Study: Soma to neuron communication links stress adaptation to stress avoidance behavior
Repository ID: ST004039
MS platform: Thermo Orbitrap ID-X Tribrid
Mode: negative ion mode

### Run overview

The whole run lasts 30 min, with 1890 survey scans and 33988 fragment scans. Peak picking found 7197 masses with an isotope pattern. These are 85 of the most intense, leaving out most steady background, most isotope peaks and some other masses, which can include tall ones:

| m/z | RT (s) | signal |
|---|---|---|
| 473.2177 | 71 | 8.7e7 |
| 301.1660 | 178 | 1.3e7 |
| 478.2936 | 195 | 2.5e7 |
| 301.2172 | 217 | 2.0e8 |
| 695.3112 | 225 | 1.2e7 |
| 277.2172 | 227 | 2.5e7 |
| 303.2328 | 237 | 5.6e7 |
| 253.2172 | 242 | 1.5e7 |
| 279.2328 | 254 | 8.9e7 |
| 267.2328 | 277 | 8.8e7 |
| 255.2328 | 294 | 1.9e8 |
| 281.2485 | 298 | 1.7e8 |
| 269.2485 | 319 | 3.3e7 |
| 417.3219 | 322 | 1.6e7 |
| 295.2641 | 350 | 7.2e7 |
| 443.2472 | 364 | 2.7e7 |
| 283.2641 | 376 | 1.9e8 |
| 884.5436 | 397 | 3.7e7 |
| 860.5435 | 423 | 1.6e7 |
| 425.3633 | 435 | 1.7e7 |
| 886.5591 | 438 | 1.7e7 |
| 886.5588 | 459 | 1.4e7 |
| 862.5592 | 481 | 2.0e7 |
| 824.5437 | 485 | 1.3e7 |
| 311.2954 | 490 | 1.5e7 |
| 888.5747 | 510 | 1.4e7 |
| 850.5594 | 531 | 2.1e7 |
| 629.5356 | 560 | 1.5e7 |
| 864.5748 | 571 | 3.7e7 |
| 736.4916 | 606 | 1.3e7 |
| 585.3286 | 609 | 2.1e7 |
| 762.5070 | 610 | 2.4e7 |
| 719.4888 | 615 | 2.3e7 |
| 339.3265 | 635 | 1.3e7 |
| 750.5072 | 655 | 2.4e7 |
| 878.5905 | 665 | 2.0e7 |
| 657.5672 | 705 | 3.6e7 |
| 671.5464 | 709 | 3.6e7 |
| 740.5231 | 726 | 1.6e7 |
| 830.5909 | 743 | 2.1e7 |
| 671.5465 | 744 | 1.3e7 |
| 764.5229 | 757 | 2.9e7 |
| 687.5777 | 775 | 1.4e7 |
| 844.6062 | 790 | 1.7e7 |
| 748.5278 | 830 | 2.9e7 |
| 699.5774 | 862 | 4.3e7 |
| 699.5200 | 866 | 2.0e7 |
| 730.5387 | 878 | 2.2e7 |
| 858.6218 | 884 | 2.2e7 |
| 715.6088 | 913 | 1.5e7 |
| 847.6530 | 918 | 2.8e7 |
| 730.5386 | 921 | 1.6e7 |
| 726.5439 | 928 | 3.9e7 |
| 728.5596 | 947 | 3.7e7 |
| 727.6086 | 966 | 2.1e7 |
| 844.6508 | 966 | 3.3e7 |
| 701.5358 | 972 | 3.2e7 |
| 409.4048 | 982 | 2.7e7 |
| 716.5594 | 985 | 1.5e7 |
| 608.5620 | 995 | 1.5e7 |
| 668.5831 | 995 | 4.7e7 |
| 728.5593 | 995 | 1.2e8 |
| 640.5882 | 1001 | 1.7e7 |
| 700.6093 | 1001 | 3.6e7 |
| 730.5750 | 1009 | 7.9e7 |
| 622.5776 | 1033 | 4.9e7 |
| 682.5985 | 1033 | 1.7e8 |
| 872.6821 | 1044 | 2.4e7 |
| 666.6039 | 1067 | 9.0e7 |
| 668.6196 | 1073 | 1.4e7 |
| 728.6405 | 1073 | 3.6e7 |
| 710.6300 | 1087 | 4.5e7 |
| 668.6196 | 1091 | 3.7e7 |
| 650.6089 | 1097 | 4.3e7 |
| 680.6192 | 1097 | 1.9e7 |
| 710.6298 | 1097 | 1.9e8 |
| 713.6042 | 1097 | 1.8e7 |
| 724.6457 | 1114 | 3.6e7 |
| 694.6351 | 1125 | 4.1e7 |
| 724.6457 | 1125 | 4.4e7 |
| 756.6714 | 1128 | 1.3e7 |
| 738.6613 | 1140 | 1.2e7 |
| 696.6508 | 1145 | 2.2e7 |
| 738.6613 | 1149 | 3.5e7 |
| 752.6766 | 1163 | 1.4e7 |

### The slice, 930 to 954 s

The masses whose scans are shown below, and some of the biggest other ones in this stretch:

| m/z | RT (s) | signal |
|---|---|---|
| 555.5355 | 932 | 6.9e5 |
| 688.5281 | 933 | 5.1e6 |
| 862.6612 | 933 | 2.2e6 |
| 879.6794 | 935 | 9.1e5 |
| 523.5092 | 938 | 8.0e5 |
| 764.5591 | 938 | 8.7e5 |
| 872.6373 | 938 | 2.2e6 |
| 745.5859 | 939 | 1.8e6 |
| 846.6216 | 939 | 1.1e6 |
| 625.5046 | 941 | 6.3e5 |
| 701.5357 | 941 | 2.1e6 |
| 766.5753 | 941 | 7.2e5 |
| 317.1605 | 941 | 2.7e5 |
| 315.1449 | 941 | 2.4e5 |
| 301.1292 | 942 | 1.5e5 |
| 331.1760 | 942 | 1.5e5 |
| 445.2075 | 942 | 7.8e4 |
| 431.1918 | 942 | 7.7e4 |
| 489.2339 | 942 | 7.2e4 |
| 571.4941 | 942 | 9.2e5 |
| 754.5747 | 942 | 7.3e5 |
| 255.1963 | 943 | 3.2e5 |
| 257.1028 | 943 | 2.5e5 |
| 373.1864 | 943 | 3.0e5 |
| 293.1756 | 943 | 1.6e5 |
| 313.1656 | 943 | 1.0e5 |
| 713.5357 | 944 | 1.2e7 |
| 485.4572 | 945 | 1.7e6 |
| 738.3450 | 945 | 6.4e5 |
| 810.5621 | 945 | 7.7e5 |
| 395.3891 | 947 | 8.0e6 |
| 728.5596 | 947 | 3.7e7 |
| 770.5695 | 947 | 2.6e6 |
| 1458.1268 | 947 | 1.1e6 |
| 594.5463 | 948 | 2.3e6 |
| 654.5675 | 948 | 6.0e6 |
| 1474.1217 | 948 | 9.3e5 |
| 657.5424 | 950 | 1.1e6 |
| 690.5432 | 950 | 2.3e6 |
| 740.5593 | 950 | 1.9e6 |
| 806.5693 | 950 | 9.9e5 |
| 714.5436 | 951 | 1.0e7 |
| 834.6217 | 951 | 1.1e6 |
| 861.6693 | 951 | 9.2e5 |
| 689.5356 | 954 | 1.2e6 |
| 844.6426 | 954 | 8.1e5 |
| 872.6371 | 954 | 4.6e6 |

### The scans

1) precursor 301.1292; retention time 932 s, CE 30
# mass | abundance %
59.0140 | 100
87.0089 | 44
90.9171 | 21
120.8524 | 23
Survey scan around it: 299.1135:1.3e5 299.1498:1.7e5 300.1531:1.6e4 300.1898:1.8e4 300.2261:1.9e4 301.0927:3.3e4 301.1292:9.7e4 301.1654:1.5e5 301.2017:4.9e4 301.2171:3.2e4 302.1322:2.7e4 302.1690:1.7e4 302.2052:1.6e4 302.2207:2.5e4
Tentative composition C14H21O7-. The spectrum may be mixed.
Peaks:
  59.0140 = C2H3O2-
  87.0089 = C3H3O3-

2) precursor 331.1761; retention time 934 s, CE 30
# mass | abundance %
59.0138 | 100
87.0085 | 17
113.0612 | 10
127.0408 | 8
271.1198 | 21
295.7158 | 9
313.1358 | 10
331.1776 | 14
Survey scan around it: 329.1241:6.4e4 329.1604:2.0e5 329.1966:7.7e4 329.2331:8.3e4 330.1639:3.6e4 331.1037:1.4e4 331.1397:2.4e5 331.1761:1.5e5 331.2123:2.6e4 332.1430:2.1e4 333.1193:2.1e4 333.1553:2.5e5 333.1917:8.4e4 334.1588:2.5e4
Ion formula C16H27O7-; adduct and structure open.
Peaks:
  59.0138 = C2H3O2-
  87.0085 = C3H3O3-
  113.0612 = C6H9O2-
  127.0408 = C6H7O3-
  331.1776 = C16H27O7- (precursor)

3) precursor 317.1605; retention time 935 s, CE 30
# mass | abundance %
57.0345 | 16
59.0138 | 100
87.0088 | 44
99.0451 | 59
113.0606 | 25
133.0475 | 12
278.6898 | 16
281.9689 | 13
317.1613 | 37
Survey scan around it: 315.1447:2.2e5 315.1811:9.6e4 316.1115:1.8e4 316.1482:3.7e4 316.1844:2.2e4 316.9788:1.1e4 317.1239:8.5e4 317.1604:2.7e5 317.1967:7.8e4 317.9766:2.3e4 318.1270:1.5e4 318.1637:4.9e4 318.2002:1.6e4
Ion formula C15H25O7-; adduct and structure open.
Peaks:
  57.0345 = C3H5O-
  59.0138 = C2H3O2-
  87.0088 = C3H3O3-
  99.0451 = C5H7O2-
  113.0606 = C6H9O2-
  317.1613 = C15H25O7- (precursor)

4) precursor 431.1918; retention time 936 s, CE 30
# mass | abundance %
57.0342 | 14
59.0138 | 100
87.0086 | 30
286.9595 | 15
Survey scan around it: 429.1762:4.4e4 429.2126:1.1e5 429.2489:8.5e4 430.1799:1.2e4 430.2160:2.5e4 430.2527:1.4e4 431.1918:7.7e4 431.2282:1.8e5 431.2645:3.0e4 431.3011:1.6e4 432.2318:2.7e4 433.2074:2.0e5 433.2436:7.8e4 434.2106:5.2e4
Tentative composition C20H31O10-. The spectrum may be mixed.
Peaks:
  57.0342 = C3H5O-
  59.0138 = C2H3O2-
  87.0086 = C3H3O3-

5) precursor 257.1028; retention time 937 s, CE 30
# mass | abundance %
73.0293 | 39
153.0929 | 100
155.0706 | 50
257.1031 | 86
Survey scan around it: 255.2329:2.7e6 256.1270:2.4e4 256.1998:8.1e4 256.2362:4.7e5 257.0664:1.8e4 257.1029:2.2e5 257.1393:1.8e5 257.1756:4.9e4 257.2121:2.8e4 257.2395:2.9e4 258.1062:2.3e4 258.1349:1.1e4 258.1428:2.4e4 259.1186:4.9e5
Ion formula C12H17O6-; adduct and structure open.
Peaks:
  73.0293 = C3H5O2- (C9H12O4 lost)
  153.0929 = C9H13O2- (C3H4O4 lost)
  155.0706 = C8H11O3- (C4H6O3 lost)
  257.1031 = C12H17O6- (precursor)

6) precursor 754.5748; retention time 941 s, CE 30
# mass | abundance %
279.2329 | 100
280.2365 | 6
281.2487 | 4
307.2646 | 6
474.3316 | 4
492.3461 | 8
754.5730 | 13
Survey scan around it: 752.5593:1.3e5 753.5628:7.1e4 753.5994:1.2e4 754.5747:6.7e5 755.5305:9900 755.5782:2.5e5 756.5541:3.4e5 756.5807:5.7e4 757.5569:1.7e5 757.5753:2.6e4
[M-H]- of PE O-38:3, C43H82NO7P.
Peaks:
  279.2329 = C18H31O2-
  307.2646 = C20H35O2-
  492.3461 = C25H51NO6P-
  754.5730 = C43H81NO7P- (precursor)

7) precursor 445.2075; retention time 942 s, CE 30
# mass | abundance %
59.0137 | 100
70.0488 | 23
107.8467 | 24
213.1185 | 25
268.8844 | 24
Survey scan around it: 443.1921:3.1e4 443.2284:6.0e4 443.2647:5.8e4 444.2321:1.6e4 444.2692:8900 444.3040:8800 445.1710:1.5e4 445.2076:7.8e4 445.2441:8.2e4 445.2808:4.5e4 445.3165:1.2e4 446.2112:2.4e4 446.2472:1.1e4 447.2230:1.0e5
Tentative composition C21H33O10-. This ion alone may not settle the call. The spectrum may be mixed.
Peaks:
  59.0137 = C2H3O2-

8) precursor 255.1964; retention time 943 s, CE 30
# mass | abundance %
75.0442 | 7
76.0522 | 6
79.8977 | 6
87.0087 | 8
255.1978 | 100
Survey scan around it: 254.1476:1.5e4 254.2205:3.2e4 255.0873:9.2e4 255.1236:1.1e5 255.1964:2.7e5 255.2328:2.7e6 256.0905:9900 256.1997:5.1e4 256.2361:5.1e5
Tentative composition C15H27O3-. The spectrum may be mixed.
Peaks:
  75.0442 = C3H7O2- (C12H20O lost)
  87.0087 = C3H3O3- (C12H24 lost)
  255.1978 = C15H27O3- (precursor)

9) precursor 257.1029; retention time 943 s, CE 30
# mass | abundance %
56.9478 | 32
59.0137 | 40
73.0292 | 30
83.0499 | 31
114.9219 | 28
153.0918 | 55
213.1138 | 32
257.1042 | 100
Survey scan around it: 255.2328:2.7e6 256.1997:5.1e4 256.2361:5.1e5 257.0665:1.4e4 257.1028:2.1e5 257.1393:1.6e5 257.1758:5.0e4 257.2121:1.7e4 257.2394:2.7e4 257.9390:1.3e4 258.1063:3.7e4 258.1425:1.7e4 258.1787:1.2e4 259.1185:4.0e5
Tentative composition C12H17O6-. The spectrum may be mixed.
Candidates for C12H18O6 [M-H]-, with the chance of each:
  16% Hexylitaconic acid E, C=C(C(=O)O)C(CCCCCOC(C)=O)C(=O)O
  3% 3-acetyloxy-4-hydroxy-6-oxodec-4-enoic acid, CCCCC(=O)C=C(O)C(CC(=O)O)OC(C)=O
  81% not listed
Peaks:
  59.0137 = C2H3O2- (C10H14O4 lost)
  73.0292 = C3H5O2- (C9H12O4 lost)
  83.0499 = C5H7O- (C7H10O5 lost)
  153.0918 = C9H13O2- (C3H4O4 lost)
  213.1138 = C11H17O4- (CO2 lost)
  257.1042 = C12H17O6- (precursor)

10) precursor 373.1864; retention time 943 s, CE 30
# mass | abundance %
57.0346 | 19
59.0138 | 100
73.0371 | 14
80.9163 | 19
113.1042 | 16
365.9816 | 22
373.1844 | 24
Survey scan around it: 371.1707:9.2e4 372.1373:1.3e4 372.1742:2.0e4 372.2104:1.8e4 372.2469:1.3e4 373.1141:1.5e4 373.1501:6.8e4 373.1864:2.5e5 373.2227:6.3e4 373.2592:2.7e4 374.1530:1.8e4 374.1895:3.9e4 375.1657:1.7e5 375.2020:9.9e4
Tentative composition C18H29O8-.
Peaks:
  57.0346 = C3H5O-
  59.0138 = C2H3O2-
  373.1844 = C18H29O8- (precursor)

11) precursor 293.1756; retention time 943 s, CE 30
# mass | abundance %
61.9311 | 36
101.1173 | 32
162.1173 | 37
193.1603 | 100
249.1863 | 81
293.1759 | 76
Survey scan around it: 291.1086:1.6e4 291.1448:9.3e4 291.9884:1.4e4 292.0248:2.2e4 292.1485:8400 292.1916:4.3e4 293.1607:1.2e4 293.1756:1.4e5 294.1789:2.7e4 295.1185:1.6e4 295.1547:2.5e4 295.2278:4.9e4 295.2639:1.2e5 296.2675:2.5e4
Ion C17H25O4-, likely [M-H]- of C17H26O4; structure open.
Peaks:
  193.1603 = C13H21O- (C4H4O3 lost)
  249.1863 = C16H25O2- (CO2 lost)
  293.1759 = C17H25O4- (precursor)

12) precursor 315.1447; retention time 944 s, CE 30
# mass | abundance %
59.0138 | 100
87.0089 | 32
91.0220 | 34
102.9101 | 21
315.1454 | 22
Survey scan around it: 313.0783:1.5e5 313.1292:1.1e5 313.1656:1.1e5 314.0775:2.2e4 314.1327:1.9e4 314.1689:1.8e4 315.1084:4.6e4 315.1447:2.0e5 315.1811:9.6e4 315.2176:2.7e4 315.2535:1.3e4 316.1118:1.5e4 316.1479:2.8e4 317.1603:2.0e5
Tentative composition C15H23O7-. A better scan would help confirm this.
Peaks:
  59.0138 = C2H3O2-
  87.0089 = C3H3O3-
  315.1454 = C15H23O7- (precursor)

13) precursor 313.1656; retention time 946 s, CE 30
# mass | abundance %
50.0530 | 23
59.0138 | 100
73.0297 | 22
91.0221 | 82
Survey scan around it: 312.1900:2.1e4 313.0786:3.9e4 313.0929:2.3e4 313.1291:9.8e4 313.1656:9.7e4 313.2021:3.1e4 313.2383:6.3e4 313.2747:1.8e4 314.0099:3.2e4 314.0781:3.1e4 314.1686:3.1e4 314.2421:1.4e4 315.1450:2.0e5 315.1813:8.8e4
Tentative composition C16H25O6-. A better scan would help confirm this. The spectrum may be mixed.
Peaks:
  59.0138 = C2H3O2-
  73.0297 = C3H5O2-

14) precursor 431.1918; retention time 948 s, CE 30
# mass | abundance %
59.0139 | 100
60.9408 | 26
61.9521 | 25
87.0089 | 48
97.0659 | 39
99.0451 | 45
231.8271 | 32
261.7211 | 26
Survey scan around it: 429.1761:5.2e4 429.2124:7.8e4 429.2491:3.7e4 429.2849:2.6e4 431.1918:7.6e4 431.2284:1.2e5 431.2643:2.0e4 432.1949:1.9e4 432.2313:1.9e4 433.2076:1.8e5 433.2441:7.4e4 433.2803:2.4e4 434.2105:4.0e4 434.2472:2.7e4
Tentative composition C20H31O10-. The spectrum may be mixed.
Peaks:
  59.0139 = C2H3O2-
  87.0089 = C3H3O3-
  97.0659 = C6H9O-
  99.0451 = C5H7O2-

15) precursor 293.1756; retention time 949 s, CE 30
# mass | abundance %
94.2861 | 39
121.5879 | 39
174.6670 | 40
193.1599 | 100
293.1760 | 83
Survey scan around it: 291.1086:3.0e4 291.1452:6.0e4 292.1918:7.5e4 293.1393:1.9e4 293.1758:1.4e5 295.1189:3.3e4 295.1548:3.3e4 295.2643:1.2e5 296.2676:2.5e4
Ion formula C17H25O4-; adduct and structure open. A better scan would help confirm this.

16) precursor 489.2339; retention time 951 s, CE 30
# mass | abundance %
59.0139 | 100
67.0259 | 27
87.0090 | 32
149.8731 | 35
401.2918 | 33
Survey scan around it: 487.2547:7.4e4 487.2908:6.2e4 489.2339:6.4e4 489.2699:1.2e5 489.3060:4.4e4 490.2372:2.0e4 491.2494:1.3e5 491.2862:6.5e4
Tentative composition C23H37O11-. A better scan would help confirm this. The spectrum may be mixed.
Peaks:
  59.0139 = C2H3O2-
  87.0090 = C3H3O3-

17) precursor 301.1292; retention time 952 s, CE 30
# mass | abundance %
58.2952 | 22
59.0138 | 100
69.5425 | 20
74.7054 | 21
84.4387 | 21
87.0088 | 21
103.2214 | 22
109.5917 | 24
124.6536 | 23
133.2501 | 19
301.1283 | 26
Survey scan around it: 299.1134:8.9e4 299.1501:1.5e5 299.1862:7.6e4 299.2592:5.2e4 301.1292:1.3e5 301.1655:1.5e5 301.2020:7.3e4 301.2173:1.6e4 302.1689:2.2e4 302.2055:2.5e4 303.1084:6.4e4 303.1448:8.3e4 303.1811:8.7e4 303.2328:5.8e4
Ion formula C14H21O7-; adduct and structure open. Some main peaks are unassigned, so the spectrum may be mixed. The spectrum may be mixed.

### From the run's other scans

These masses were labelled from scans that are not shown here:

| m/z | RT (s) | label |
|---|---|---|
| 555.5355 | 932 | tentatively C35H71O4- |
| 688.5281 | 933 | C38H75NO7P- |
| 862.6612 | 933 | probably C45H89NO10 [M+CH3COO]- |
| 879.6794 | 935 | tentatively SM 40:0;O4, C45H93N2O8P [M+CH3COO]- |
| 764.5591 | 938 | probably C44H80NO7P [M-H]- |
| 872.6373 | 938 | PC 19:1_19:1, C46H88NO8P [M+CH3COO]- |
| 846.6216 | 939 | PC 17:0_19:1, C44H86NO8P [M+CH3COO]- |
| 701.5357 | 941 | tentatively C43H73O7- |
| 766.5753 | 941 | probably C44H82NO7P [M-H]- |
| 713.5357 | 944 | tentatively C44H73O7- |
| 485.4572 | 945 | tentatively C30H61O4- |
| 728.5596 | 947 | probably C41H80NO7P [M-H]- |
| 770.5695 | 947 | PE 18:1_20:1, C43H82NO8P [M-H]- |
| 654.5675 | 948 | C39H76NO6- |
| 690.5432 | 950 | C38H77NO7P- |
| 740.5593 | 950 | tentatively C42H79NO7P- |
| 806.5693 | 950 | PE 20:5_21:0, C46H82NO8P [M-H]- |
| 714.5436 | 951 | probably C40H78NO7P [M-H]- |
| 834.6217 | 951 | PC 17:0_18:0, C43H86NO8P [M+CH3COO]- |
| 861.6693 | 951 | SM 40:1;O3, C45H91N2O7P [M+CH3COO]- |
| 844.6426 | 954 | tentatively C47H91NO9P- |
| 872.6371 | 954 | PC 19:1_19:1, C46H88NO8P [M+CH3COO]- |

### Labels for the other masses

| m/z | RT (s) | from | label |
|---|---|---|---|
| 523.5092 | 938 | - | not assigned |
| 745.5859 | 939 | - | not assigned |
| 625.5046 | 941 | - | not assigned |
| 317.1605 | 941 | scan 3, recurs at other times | C15H25O7- (perhaps background, or a peak's tail) |
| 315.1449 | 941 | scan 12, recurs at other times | tentatively C15H23O7- (perhaps background, or a peak's tail) |
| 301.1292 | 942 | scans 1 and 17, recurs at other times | tentatively C14H21O7- (the spectrum may be mixed) (perhaps background, or a peak's tail) |
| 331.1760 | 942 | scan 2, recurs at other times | C16H27O7- (perhaps background, or a peak's tail) |
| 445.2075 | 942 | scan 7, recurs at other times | tentatively C21H33O10- (the spectrum may be mixed) (perhaps background, or a peak's tail) |
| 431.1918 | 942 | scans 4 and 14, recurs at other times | tentatively C20H31O10- (the spectrum may be mixed) (perhaps background, or a peak's tail) |
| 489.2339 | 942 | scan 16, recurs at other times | tentatively C23H37O11- (the spectrum may be mixed) (perhaps background, or a peak's tail) |
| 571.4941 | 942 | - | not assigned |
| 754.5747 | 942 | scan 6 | PE O-38:3, C43H82NO7P [M-H]- |
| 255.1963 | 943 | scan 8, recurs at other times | tentatively C15H27O3- (the spectrum may be mixed) (perhaps background, or a peak's tail) |
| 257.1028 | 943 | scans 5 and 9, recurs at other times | C12H17O6- (perhaps background, or a peak's tail) |
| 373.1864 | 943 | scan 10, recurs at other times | tentatively C18H29O8- (perhaps background, or a peak's tail) |
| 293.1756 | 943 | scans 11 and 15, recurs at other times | probably C17H26O4 [M-H]- (perhaps background, or a peak's tail) |
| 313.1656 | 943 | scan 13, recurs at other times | tentatively C16H25O6- (the spectrum may be mixed) (perhaps background, or a peak's tail) |
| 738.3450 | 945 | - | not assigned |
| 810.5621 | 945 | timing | probably [M-H+CH3COONa]- of the molecule that gives 728.5596 (C41H80NO7P) |
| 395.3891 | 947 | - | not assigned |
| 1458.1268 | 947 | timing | probably [2M-H]- of the molecule that gives 728.5596 (C41H80NO7P) |
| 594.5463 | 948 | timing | probably [M-H]- of the molecule that gives 654.5675 (C37H73NO4) |
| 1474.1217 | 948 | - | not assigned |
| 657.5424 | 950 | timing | probably [M+NO3]- of the molecule that gives 654.5675 (C37H73NO4) |
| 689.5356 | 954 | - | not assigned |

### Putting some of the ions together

- At 947 s, 3 masses probably come from one molecule, C41H80NO7P: 728.5596 [M-H]-, 810.5621 [M-H+CH3COONa]- and 1458.1268 [2M-H]-.
- At 948 s, 3 masses probably come from one molecule, C37H73NO4: 654.5675 [M+CH3COO]-, 594.5463 [M-H]- and 657.5424 [M+NO3]-.